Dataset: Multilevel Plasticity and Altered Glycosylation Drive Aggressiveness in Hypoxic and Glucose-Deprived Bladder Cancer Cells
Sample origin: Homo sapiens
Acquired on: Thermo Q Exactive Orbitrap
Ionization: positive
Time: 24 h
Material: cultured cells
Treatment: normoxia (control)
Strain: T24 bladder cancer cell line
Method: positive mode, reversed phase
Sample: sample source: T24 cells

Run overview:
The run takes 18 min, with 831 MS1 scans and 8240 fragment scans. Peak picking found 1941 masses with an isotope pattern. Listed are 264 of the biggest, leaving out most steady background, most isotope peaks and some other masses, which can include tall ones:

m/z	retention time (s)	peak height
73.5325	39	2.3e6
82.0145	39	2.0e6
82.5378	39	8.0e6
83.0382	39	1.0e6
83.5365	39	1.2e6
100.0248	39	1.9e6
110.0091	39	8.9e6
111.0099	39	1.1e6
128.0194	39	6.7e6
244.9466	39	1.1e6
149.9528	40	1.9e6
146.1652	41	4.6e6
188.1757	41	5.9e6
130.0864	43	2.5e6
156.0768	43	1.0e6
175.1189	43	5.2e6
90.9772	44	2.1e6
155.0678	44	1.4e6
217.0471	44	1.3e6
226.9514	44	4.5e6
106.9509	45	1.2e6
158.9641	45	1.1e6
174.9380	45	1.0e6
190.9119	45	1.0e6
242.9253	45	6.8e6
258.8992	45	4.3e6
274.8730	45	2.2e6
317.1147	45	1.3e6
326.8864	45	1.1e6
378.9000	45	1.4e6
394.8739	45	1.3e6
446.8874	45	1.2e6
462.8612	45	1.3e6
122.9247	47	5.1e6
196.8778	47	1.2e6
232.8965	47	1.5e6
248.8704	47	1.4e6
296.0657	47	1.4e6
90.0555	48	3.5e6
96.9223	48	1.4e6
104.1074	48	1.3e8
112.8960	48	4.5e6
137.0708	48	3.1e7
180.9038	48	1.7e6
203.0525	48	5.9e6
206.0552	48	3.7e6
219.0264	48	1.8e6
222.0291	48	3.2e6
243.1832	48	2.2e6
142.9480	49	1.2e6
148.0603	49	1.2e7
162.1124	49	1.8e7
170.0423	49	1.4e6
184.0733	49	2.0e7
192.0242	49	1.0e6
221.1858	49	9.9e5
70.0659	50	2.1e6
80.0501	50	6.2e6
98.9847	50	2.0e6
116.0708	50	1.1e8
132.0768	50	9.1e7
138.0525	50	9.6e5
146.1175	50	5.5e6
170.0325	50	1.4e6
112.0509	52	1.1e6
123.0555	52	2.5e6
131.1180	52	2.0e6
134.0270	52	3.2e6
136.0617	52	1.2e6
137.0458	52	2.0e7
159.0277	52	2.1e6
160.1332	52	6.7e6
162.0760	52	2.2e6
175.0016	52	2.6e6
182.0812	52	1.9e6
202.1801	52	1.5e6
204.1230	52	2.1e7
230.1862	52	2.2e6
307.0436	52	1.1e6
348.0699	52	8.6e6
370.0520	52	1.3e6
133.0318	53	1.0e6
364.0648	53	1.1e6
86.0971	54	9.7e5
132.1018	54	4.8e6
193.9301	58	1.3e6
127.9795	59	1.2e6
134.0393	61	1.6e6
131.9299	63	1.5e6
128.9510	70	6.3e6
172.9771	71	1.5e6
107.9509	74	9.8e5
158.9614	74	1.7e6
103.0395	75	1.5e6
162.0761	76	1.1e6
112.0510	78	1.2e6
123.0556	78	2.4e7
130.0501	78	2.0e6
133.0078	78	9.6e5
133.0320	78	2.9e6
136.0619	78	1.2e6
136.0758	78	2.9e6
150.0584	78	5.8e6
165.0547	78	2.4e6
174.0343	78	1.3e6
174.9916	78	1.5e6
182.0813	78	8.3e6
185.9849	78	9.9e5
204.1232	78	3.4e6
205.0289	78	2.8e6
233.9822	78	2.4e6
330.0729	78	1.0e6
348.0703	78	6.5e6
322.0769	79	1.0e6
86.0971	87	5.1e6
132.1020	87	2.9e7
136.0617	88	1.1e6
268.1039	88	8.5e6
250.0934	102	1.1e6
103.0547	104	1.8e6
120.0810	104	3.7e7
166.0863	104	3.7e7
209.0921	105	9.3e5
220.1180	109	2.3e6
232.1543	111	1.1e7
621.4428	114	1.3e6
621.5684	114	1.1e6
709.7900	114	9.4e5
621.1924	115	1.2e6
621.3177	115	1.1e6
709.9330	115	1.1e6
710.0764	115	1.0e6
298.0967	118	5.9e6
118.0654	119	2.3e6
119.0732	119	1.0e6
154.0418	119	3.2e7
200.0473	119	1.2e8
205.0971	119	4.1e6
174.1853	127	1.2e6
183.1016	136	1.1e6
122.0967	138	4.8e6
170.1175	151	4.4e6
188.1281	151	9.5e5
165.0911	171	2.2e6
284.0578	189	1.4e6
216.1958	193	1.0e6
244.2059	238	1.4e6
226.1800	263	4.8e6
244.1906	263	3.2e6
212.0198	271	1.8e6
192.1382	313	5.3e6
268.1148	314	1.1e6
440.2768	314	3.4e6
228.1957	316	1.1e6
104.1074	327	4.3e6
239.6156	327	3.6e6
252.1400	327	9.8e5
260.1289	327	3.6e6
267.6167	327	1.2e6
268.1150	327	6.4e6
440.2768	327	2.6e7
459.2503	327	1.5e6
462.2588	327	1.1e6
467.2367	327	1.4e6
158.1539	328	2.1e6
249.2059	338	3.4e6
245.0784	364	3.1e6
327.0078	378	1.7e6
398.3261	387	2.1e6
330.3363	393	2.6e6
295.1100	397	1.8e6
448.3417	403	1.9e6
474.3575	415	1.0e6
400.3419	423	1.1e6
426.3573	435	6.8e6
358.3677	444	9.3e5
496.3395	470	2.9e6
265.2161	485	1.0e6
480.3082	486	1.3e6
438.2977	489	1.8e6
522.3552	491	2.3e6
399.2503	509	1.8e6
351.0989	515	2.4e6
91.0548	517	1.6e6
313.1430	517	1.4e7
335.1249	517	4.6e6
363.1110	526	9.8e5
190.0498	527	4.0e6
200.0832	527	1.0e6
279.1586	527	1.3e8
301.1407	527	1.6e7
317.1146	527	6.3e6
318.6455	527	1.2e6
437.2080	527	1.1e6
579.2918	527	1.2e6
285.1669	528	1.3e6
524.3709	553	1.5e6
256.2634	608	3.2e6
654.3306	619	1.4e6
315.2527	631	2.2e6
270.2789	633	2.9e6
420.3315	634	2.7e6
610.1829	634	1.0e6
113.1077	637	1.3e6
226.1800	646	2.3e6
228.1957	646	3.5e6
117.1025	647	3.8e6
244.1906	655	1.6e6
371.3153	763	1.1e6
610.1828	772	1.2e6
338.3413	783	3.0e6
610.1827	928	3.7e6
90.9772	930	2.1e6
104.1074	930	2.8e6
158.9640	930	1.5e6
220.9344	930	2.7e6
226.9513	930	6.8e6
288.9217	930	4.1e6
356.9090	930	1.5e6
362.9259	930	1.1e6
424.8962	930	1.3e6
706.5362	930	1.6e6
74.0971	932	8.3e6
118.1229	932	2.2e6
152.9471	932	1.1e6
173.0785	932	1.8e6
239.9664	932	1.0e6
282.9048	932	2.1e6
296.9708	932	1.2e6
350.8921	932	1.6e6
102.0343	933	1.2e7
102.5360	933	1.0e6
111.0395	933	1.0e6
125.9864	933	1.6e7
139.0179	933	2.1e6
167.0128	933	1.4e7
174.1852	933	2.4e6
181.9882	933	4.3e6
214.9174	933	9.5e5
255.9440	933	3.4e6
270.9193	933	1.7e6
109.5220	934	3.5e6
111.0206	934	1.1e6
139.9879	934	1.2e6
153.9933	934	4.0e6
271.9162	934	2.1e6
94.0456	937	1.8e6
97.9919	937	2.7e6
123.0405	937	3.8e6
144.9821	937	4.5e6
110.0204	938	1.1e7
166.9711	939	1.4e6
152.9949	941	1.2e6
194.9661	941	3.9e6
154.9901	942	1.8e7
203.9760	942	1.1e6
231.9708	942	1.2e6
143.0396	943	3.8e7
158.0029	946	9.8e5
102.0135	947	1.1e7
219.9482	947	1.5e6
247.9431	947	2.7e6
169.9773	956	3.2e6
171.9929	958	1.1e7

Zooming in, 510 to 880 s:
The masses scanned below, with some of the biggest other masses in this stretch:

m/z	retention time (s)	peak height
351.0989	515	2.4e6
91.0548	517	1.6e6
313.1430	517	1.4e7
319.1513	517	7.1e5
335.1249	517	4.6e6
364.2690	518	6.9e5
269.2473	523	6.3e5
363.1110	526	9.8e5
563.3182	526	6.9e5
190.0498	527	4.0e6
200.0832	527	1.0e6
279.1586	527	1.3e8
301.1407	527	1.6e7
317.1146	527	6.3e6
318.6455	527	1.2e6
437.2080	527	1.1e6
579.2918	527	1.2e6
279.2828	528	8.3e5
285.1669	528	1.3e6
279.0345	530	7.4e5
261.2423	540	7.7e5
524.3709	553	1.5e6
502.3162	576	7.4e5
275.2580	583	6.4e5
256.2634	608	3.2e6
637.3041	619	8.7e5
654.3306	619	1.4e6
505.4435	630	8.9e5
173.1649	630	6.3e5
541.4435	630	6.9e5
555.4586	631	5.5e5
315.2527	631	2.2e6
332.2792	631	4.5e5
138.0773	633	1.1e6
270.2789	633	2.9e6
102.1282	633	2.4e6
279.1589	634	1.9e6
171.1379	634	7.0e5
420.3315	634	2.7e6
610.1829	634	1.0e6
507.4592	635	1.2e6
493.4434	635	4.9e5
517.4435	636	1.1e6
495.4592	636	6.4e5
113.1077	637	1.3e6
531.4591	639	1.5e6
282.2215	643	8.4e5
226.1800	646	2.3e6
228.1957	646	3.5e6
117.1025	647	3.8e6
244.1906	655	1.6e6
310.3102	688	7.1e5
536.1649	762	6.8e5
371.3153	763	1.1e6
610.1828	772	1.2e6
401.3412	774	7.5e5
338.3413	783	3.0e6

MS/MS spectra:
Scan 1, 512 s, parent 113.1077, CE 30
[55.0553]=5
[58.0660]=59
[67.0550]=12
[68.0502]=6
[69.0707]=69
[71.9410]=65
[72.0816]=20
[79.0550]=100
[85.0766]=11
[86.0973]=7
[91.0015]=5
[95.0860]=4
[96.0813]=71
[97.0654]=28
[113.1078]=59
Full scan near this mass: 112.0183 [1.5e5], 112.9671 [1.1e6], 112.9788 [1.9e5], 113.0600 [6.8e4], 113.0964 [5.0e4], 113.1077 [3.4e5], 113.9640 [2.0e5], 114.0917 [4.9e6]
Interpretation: Best ion formula, uncertain: C6H13N2+. This spectrum alone may not be enough to confirm it. The spectrum may be mixed.
Fragment ions:
55.0553: C4H7+ (loss of C2H6N2)
58.0660: C3H8N+ (loss of C3H5N)
67.0550: C5H7+ (loss of CH6N2)
68.0502: C4H6N+ (loss of C2H7N)
69.0707: C5H9+ (loss of CH4N2)
72.0816: C4H10N+ (loss of C2H3N)
85.0766: C4H9N2+ (loss of C2H4)
86.0973: C5H12N+ (loss of HCN)
96.0813: C6H10N+ (loss of NH3)
113.1078: C6H13N2+ (precursor)

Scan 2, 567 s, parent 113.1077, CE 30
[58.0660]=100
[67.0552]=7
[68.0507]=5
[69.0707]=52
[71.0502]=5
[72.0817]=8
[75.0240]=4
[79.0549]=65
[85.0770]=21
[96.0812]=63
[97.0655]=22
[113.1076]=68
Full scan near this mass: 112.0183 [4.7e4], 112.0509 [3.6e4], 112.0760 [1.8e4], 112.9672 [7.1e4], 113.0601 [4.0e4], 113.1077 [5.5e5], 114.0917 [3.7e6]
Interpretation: Likely formula C6H12N2 ([M+H]+, ion C6H13N2+).
Fragment ions:
58.0660: C3H8N+ (loss of C3H5N)
67.0552: C5H7+ (loss of CH6N2)
68.0507: C4H6N+ (loss of C2H7N)
69.0707: C5H9+ (loss of CH4N2)
72.0817: C4H10N+ (loss of C2H3N)
85.0770: C4H9N2+ (loss of C2H4)
96.0812: C6H10N+ (loss of NH3)
113.1076: C6H13N2+ (precursor)

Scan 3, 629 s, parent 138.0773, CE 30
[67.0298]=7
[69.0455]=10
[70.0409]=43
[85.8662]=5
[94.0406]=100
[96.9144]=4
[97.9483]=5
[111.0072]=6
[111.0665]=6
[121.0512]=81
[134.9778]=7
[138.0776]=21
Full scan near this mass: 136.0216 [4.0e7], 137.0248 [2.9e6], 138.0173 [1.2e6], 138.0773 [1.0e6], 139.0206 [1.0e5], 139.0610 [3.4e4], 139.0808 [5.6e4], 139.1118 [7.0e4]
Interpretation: Likely formula C5H7N5 ([M+H]+, ion C5H8N5+). The spectrum may be mixed.
Fragment ions:
67.0298: C3H3N2+ (loss of C2H5N3)
69.0455: C3H5N2+ (loss of C2H3N3)
94.0406: C4H4N3+ (loss of CH4N2)
111.0665: C4H7N4+ (loss of HCN)
121.0512: C5H5N4+ (loss of NH3)
138.0776: C5H8N5+ (precursor)

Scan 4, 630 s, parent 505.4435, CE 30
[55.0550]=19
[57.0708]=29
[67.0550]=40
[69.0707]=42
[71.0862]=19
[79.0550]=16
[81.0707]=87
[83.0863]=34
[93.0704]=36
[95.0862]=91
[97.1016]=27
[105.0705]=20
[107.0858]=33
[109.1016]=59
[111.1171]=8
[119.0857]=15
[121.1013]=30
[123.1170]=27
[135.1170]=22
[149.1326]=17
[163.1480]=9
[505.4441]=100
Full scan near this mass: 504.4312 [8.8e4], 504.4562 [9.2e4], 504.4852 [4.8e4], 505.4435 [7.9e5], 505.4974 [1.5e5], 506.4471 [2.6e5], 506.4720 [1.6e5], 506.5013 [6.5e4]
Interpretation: By mass alone: 149.1326 C11H17+, 135.1170 C10H15+, 123.1170 C9H15+, 121.1013 C9H13+, 119.0857 C9H11+, 111.1171 C8H15+, 109.1016 C8H13+, 107.0858 C8H11+, 105.0705 C8H9+, 97.1016 C7H13+, 95.0862 C7H11+, 93.0704 C7H9+, 83.0863 C6H11+, 81.0707 C6H9+, 79.0550 C6H7+, 71.0862 C5H11+, 69.0707 C5H9+, 67.0550 C5H7+, 55.0550 C4H7+. Tentative formulas, best first: C33H61OS+ 0.42.

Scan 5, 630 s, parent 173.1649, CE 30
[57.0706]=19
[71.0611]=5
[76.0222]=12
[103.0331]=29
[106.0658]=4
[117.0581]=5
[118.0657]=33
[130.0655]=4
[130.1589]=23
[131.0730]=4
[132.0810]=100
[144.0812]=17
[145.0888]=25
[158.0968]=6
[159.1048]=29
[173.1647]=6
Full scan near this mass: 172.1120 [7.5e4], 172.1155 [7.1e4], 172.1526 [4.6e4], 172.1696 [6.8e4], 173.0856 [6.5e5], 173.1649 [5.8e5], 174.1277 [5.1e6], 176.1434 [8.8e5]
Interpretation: Best ion formula, uncertain: C9H21N2O+. This spectrum alone may not be enough to confirm it. Much of the strong signal is not assigned to this ion. The spectrum may be mixed.

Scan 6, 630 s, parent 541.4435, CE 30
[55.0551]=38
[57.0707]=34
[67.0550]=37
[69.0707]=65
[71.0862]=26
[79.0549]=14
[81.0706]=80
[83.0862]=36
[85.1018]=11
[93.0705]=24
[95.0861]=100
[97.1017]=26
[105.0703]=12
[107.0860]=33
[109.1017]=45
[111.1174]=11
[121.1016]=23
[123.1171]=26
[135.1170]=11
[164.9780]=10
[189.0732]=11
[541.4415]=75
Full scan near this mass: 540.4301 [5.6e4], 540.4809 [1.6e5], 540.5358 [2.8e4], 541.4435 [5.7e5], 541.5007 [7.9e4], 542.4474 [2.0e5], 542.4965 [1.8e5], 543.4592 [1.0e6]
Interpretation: By mass alone: 135.1170 C10H15+, 123.1171 C9H15+, 121.1016 C9H13+, 111.1174 C8H15+, 109.1017 C8H13+, 107.0860 C8H11+, 105.0703 C8H9+, 97.1017 C7H13+, 95.0861 C7H11+, 93.0705 C7H9+, 85.1018 C6H13+, 83.0862 C6H11+, 81.0706 C6H9+, 79.0549 C6H7+, 71.0862 C5H11+, 69.0707 C5H9+, 67.0550 C5H7+, 57.0707 C4H9+, 55.0551 C4H7+.

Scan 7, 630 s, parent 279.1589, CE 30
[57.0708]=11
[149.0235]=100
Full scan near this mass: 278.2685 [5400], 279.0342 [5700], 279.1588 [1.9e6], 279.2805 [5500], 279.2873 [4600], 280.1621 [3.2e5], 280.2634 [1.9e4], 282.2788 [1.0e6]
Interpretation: [M+H]+ of C16H22O4; a weak lead is Dibutyl phthalate, CCCCOC(=O)c1ccccc1C(=O)OCCCC or something close to it.
Fragment ions:
57.0708: C4H9+
149.0235: C8H5O3+

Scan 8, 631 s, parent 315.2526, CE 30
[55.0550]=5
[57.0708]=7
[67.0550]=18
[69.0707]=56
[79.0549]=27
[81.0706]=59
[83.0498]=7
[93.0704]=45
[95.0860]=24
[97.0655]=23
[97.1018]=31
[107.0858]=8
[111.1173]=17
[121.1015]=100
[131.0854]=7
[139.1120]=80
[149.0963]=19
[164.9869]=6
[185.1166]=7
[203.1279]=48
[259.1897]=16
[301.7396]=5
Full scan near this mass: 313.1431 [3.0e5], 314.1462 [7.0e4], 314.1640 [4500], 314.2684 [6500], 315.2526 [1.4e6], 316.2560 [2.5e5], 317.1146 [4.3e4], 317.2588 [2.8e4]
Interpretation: Dibutyl sebacate, C18H34O4, [M+H]+, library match (level 2). SMILES CCCCOC(=O)CCCCCCCCC(=O)OCCCC Stereochemistry is not determined.
Fragment ions:
55.0550: C4H7+
57.0708: C4H9+ from *CCCC
67.0550: C5H7+
69.0707: C5H9+
79.0549: C6H7+
81.0706: C6H9+
83.0498: C5H7O+
93.0704: C7H9+
95.0860: C7H11+
97.0655: C6H9O+
97.1018: C7H13+
107.0858: C8H11+
111.1173: C8H15+
121.1015: C9H13+
131.0854: C10H11+
139.1120: C9H15O+
149.0963: C10H13O+
203.1279: C10H19O4+

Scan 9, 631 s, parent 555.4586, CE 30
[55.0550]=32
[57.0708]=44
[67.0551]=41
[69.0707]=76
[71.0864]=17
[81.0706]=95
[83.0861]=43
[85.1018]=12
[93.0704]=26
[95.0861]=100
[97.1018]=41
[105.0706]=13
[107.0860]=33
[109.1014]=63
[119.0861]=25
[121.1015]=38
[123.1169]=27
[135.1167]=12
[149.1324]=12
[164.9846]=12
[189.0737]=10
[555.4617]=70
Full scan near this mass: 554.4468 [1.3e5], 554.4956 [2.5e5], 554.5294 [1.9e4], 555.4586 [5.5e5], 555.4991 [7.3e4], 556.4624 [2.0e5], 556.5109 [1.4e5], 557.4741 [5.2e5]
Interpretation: By mass alone: 149.1324 C11H17+, 135.1167 C10H15+, 123.1169 C9H15+, 121.1015 C9H13+, 119.0861 C9H11+, 109.1014 C8H13+, 107.0860 C8H11+, 105.0706 C8H9+, 97.1018 C7H13+, 95.0861 C7H11+, 93.0704 C7H9+, 85.1018 C6H13+, 83.0861 C6H11+, 81.0706 C6H9+, 71.0864 C5H11+, 69.0707 C5H9+, 67.0551 C5H7+, 57.0708 C4H9+, 55.0550 C4H7+.

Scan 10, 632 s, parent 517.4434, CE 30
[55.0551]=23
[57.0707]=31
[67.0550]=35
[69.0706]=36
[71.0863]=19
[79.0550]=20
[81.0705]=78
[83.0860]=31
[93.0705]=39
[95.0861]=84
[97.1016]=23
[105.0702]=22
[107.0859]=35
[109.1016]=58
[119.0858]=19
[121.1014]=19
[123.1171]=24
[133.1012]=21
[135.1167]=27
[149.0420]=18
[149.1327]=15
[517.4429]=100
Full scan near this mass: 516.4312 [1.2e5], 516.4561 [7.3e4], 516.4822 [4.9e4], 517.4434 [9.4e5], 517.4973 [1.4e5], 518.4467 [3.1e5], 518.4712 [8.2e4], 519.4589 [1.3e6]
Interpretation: Tentative formulas, best first: C34H61OS+ 0.52. The first would be C34H60OS as [M+H]+. Assuming C34H61OS+: fragment formulas: 149.1327 C11H17+, 149.0420 C9H9S+, 135.1167 C10H15+, 133.1012 C10H13+, 123.1171 C9H15+, 121.1014 C9H13+, 119.0858 C9H11+, 109.1016 C8H13+, 107.0859 C8H11+, 105.0702 C8H9+, 97.1016 C7H13+, 95.0861 C7H11+, 93.0705 C7H9+, 83.0860 C6H11+, 81.0705 C6H9+, 79.0550 C6H7+, 71.0863 C5H11+, 69.0706 C5H9+, 67.0550 C5H7+, 57.0707 C4H9+, 55.0551 C4H7+.

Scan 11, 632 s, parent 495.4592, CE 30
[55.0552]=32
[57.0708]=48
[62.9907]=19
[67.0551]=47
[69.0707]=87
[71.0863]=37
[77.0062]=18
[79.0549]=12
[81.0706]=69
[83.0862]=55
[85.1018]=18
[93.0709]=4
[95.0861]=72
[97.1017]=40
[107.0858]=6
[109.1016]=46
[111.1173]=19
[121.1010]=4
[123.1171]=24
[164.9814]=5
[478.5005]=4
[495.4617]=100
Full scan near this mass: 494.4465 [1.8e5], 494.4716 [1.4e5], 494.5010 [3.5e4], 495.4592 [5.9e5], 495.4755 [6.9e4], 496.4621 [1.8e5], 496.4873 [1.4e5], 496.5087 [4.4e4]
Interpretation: Best ion formula, uncertain: C32H63OS+.
Fragment ions:
55.0552: C4H7+
57.0708: C4H9+
62.9907: CH3OS+
67.0551: C5H7+
69.0707: C5H9+
71.0863: C5H11+
77.0062: C2H5OS+
79.0549: C6H7+
81.0706: C6H9+
83.0862: C6H11+
85.1018: C6H13+
93.0709: C7H9+
95.0861: C7H11+
97.1017: C7H13+
107.0858: C8H11+
109.1016: C8H13+
111.1173: C8H15+
121.1010: C9H13+
123.1171: C9H15+
495.4617: C32H63OS+ (precursor)

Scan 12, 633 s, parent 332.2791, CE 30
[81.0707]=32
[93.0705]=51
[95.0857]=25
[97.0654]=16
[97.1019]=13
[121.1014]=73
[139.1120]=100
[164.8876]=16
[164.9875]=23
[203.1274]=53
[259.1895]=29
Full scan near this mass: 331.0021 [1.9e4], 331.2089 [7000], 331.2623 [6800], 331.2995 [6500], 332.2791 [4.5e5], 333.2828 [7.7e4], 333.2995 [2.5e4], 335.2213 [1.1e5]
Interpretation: Appears at about the same time as scan 8, and the two masses fit one molecule, C18H34O4, as [M+H]+ there and [M+NH4]+ here. Best structure, with high confidence: Dibutyl sebacate, CCCCOC(=O)CCCCCCCCC(=O)OCCCC (C18H34O4, [M+NH4]+).
Fragment ions:
81.0707: C6H9+
93.0705: C7H9+
95.0857: C7H11+
97.0654: C6H9O+
97.1019: C7H13+
121.1014: C9H13+
139.1120: C9H15O+
Chance of each structure for C18H34O4 [M+NH4]+:
Dibutyl sebacate, CCCCOC(=O)CCCCCCCCC(=O)OCCCC: 0.91
something else: 0.09

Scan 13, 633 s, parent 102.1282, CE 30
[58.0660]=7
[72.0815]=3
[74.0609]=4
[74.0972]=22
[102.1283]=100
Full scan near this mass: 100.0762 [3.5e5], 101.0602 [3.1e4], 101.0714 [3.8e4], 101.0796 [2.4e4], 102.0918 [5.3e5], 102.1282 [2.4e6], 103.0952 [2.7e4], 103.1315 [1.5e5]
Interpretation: Likely Triethylamine, CCN(CC)CC (C6H15N, [M+H]+).
Fragment ions:
58.0660: C3H8N+ (loss of C3H8)
72.0815: C4H10N+ (loss of C2H6)
74.0972: C4H12N+ (loss of C2H4)
102.1283: C6H16N+ (precursor)
Chance of each structure for C6H15N [M+H]+:
Triethylamine, CCN(CC)CC: 0.76
something else: 0.24

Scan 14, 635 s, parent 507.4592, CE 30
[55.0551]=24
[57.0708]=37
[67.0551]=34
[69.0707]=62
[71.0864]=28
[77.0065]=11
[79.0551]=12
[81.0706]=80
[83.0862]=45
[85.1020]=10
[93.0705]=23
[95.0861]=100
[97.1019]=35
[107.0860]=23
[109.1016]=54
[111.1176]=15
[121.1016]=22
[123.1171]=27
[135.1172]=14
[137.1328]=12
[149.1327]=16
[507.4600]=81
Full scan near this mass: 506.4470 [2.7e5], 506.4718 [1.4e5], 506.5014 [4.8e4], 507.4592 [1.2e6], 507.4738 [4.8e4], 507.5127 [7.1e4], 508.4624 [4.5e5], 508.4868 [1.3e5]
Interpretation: Tentative formulas, best first: C33H63OS+ 0.52. Assuming C33H63OS+: fragment formulas: 149.1327 C11H17+, 137.1328 C10H17+, 135.1172 C10H15+, 123.1171 C9H15+, 121.1016 C9H13+, 111.1176 C8H15+, 109.1016 C8H13+, 107.0860 C8H11+, 97.1019 C7H13+, 95.0861 C7H11+, 93.0705 C7H9+, 85.1020 C6H13+, 83.0862 C6H11+, 81.0706 C6H9+, 79.0551 C6H7+, 77.0065 C2H5OS+, 71.0864 C5H11+, 69.0707 C5H9+, 67.0551 C5H7+, 57.0708 C4H9+, 55.0551 C4H7+.

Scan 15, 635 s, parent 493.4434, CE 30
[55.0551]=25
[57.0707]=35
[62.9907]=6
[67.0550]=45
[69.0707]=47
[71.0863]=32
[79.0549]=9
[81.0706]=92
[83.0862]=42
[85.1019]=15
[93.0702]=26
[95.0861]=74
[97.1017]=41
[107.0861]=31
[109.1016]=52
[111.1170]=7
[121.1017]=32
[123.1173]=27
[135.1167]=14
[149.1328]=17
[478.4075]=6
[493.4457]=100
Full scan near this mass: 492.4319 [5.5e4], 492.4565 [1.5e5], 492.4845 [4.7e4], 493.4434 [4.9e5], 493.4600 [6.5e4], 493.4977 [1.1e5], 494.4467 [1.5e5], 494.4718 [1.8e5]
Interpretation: Tentative formulas, best first: C32H61OS+ 0.56. Assuming C32H61OS+: fragment formulas: 149.1328 C11H17+, 135.1167 C10H15+, 123.1173 C9H15+, 121.1017 C9H13+, 111.1170 C8H15+, 109.1016 C8H13+, 107.0861 C8H11+, 97.1017 C7H13+, 95.0861 C7H11+, 93.0702 C7H9+, 85.1019 C6H13+, 83.0862 C6H11+, 81.0706 C6H9+, 79.0549 C6H7+, 71.0863 C5H11+, 69.0707 C5H9+, 67.0550 C5H7+, 62.9907 CH3OS+, 57.0707 C4H9+, 55.0551 C4H7+.

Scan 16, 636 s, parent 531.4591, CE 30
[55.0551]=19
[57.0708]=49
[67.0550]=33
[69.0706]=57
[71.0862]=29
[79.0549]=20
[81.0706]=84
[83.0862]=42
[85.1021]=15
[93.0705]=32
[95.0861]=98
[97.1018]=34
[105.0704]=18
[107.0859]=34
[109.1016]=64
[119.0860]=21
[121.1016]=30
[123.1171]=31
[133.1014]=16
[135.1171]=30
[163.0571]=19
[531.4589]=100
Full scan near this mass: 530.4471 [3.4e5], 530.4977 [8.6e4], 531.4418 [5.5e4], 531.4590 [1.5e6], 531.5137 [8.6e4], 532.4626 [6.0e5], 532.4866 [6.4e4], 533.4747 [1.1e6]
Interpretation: By mass alone: 135.1171 C10H15+, 133.1014 C10H13+, 123.1171 C9H15+, 121.1016 C9H13+, 119.0860 C9H11+, 109.1016 C8H13+, 107.0859 C8H11+, 105.0704 C8H9+, 97.1018 C7H13+, 95.0861 C7H11+, 93.0705 C7H9+, 85.1021 C6H13+, 83.0862 C6H11+, 81.0706 C6H9+, 79.0549 C6H7+, 71.0862 C5H11+, 69.0706 C5H9+, 67.0550 C5H7+, 57.0708 C4H9+, 55.0551 C4H7+. Tentative formulas, best first: C35H63OS+ 0.15.

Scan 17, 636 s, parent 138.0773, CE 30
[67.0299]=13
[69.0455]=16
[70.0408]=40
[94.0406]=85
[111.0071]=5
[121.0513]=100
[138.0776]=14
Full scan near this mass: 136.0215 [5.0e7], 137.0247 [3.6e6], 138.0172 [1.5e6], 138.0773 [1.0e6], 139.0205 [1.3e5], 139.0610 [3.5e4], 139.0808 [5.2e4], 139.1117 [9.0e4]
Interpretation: Likely formula C5H7N5 ([M+H]+, ion C5H8N5+). The spectrum may be mixed.
Fragment ions:
67.0299: C3H3N2+ (loss of C2H5N3)
69.0455: C3H5N2+ (loss of C2H3N3)
94.0406: C4H4N3+ (loss of CH4N2)
121.0513: C5H5N4+ (loss of NH3)
138.0776: C5H8N5+ (precursor)

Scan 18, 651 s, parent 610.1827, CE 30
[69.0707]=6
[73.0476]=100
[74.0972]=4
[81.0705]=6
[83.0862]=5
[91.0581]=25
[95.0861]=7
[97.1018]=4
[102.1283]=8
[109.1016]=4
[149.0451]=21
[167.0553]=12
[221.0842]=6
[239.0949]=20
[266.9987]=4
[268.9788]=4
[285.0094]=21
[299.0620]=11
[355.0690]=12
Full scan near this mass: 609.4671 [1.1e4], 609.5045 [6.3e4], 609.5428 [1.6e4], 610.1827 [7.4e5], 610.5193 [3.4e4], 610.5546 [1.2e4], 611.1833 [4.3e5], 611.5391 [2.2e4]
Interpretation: Reads as siloxane background ion.

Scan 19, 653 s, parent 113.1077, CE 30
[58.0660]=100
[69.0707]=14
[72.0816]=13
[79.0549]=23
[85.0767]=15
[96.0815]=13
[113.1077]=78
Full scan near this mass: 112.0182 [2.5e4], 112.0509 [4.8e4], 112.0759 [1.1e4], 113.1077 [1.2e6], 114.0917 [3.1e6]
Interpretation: Likely formula C6H12N2 ([M+H]+, ion C6H13N2+).
Fragment ions:
58.0660: C3H8N+ (loss of C3H5N)
69.0707: C5H9+ (loss of CH4N2)
72.0816: C4H10N+ (loss of C2H3N)
85.0767: C4H9N2+ (loss of C2H4)
96.0815: C6H10N+ (loss of NH3)
113.1077: C6H13N2+ (precursor)

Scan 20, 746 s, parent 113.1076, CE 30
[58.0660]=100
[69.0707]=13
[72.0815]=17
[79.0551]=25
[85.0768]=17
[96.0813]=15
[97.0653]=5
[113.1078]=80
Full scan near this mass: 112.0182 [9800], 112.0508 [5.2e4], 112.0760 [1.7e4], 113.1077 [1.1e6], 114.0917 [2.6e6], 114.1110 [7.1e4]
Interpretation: Likely formula C6H12N2 ([M+H]+, ion C6H13N2+).
Fragment ions:
58.0660: C3H8N+ (loss of C3H5N)
69.0707: C5H9+ (loss of CH4N2)
72.0815: C4H10N+ (loss of C2H3N)
85.0768: C4H9N2+ (loss of C2H4)
96.0813: C6H10N+ (loss of NH3)
113.1078: C6H13N2+ (precursor)

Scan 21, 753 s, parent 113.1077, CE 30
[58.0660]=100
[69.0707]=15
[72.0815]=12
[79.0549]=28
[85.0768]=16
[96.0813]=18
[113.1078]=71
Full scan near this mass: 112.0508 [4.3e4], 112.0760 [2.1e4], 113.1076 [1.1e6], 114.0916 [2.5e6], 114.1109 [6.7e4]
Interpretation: Likely formula C6H12N2 ([M+H]+, ion C6H13N2+).
Fragment ions:
58.0660: C3H8N+ (loss of C3H5N)
69.0707: C5H9+ (loss of CH4N2)
72.0815: C4H10N+ (loss of C2H3N)
85.0768: C4H9N2+ (loss of C2H4)
96.0813: C6H10N+ (loss of NH3)
113.1078: C6H13N2+ (precursor)

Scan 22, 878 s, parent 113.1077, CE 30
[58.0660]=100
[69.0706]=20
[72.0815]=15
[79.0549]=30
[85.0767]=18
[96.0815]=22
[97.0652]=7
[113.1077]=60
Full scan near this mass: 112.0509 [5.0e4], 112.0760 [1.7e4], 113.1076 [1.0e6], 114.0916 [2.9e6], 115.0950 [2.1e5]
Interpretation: Likely formula C6H12N2 ([M+H]+, ion C6H13N2+).
Fragment ions:
58.0660: C3H8N+ (loss of C3H5N)
69.0706: C5H9+ (loss of CH4N2)
72.0815: C4H10N+ (loss of C2H3N)
85.0767: C4H9N2+ (loss of C2H4)
96.0815: C6H10N+ (loss of NH3)
113.1077: C6H13N2+ (precursor)

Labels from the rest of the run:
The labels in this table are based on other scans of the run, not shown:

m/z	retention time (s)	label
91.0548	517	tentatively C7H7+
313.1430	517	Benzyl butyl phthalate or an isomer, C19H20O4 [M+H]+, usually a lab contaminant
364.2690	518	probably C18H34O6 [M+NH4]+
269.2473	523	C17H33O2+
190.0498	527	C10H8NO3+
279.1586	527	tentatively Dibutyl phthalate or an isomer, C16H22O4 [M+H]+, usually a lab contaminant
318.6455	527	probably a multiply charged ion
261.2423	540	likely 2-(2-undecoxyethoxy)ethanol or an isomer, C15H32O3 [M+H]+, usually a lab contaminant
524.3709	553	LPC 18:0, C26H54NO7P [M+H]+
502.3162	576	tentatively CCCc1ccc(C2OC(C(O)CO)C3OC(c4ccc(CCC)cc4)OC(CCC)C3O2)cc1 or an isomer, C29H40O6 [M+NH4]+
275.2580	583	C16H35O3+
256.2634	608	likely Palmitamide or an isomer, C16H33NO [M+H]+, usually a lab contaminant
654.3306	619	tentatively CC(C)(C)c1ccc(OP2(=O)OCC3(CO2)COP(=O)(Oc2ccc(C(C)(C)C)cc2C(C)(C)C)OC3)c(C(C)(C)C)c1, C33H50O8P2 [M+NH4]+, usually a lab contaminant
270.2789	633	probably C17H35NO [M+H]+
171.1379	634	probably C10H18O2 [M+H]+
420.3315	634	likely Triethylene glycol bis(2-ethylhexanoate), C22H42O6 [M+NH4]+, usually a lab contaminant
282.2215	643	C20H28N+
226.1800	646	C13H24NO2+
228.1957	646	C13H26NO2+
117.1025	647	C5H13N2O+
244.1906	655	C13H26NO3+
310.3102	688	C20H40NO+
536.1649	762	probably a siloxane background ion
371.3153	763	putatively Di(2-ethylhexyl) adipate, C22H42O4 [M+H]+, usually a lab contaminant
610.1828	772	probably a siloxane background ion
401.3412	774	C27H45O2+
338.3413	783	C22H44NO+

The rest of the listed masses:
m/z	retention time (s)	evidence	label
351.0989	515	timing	probably [M+K]+ of the molecule that gives 313.1430 (Benzyl butyl phthalate or an isomer), usually a lab contaminant
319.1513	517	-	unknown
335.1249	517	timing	probably [M+Na]+ of the molecule that gives 313.1430 (Benzyl butyl phthalate or an isomer), usually a lab contaminant
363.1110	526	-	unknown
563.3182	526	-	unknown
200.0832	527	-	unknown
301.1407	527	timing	probably [M+Na]+ of the molecule that gives 279.1586 (tentatively Dibutyl phthalate or an isomer), usually a lab contaminant
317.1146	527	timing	probably [M+K]+ of the molecule that gives 279.1586 (tentatively Dibutyl phthalate or an isomer), usually a lab contaminant
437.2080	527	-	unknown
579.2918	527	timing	probably [2M+Na]+ of the molecule that gives 279.1586 (tentatively Dibutyl phthalate or an isomer), usually a lab contaminant
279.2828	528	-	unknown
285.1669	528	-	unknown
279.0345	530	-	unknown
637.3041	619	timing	probably [M+H]+ of the molecule that gives 654.3306 (C33H50O8P2), usually a lab contaminant
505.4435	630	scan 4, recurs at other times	unknown (perhaps background, or a peak's tail)
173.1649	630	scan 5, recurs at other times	tentatively C9H21N2O+ (the spectrum may be mixed) (perhaps background, or a peak's tail)
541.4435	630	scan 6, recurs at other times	unknown (perhaps background, or a peak's tail)
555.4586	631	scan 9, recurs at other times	unknown (perhaps background, or a peak's tail)
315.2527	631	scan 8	putatively Dibutyl sebacate, C18H34O4 [M+H]+, usually a lab contaminant
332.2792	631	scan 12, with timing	probably [M+NH4]+ of the molecule that gives 315.2527 (putatively Dibutyl sebacate), usually a lab contaminant
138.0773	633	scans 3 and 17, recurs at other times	probably C5H7N5 [M+H]+ (the spectrum may be mixed) (perhaps background, or a peak's tail)
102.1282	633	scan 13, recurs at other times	likely Triethylamine, C6H15N [M+H]+, usually a lab contaminant (perhaps background, or a peak's tail)
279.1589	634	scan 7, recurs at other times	tentatively Dibutyl phthalate or an isomer, C16H22O4 [M+H]+, usually a lab contaminant (perhaps background, or a peak's tail)
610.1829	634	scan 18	probably a siloxane background ion
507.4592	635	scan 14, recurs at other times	unknown (perhaps background, or a peak's tail)
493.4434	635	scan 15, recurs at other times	unknown (perhaps background, or a peak's tail)
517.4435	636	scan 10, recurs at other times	unknown (perhaps background, or a peak's tail)
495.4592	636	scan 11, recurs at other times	tentatively C32H63OS+ (perhaps background, or a peak's tail)
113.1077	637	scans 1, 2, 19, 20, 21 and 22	probably C6H12N2 [M+H]+
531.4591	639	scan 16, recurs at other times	unknown (perhaps background, or a peak's tail)

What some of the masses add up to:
- At 517 s, 3 masses probably come from one molecule, Benzyl butyl phthalate or an isomer (C19H20O4), usually a lab contaminant: 313.1430 [M+H]+, 335.1249 [M+Na]+ and 351.0989 [M+K]+.
- At 527 s, 4 masses probably come from one molecule, tentatively Dibutyl phthalate or an isomer (C16H22O4), usually a lab contaminant: 279.1586 [M+H]+, 301.1407 [M+Na]+, 317.1146 [M+K]+ and 579.2918 [2M+Na]+.
- At 619 s, 2 masses probably come from one molecule, tentatively CC(C)(C)c1ccc(OP2(=O)OCC3(CO2)COP(=O)(Oc2ccc(C(C)(C)C)cc2C(C)(C)C)OC3)c(C(C)(C)C)c1 (C33H50O8P2), usually a lab contaminant: 654.3306 [M+NH4]+ and 637.3041 [M+H]+.
- At 631 s, 2 masses probably come from one molecule, putatively Dibutyl sebacate (C18H34O4), usually a lab contaminant: 315.2527 [M+H]+ and 332.2792 [M+NH4]+.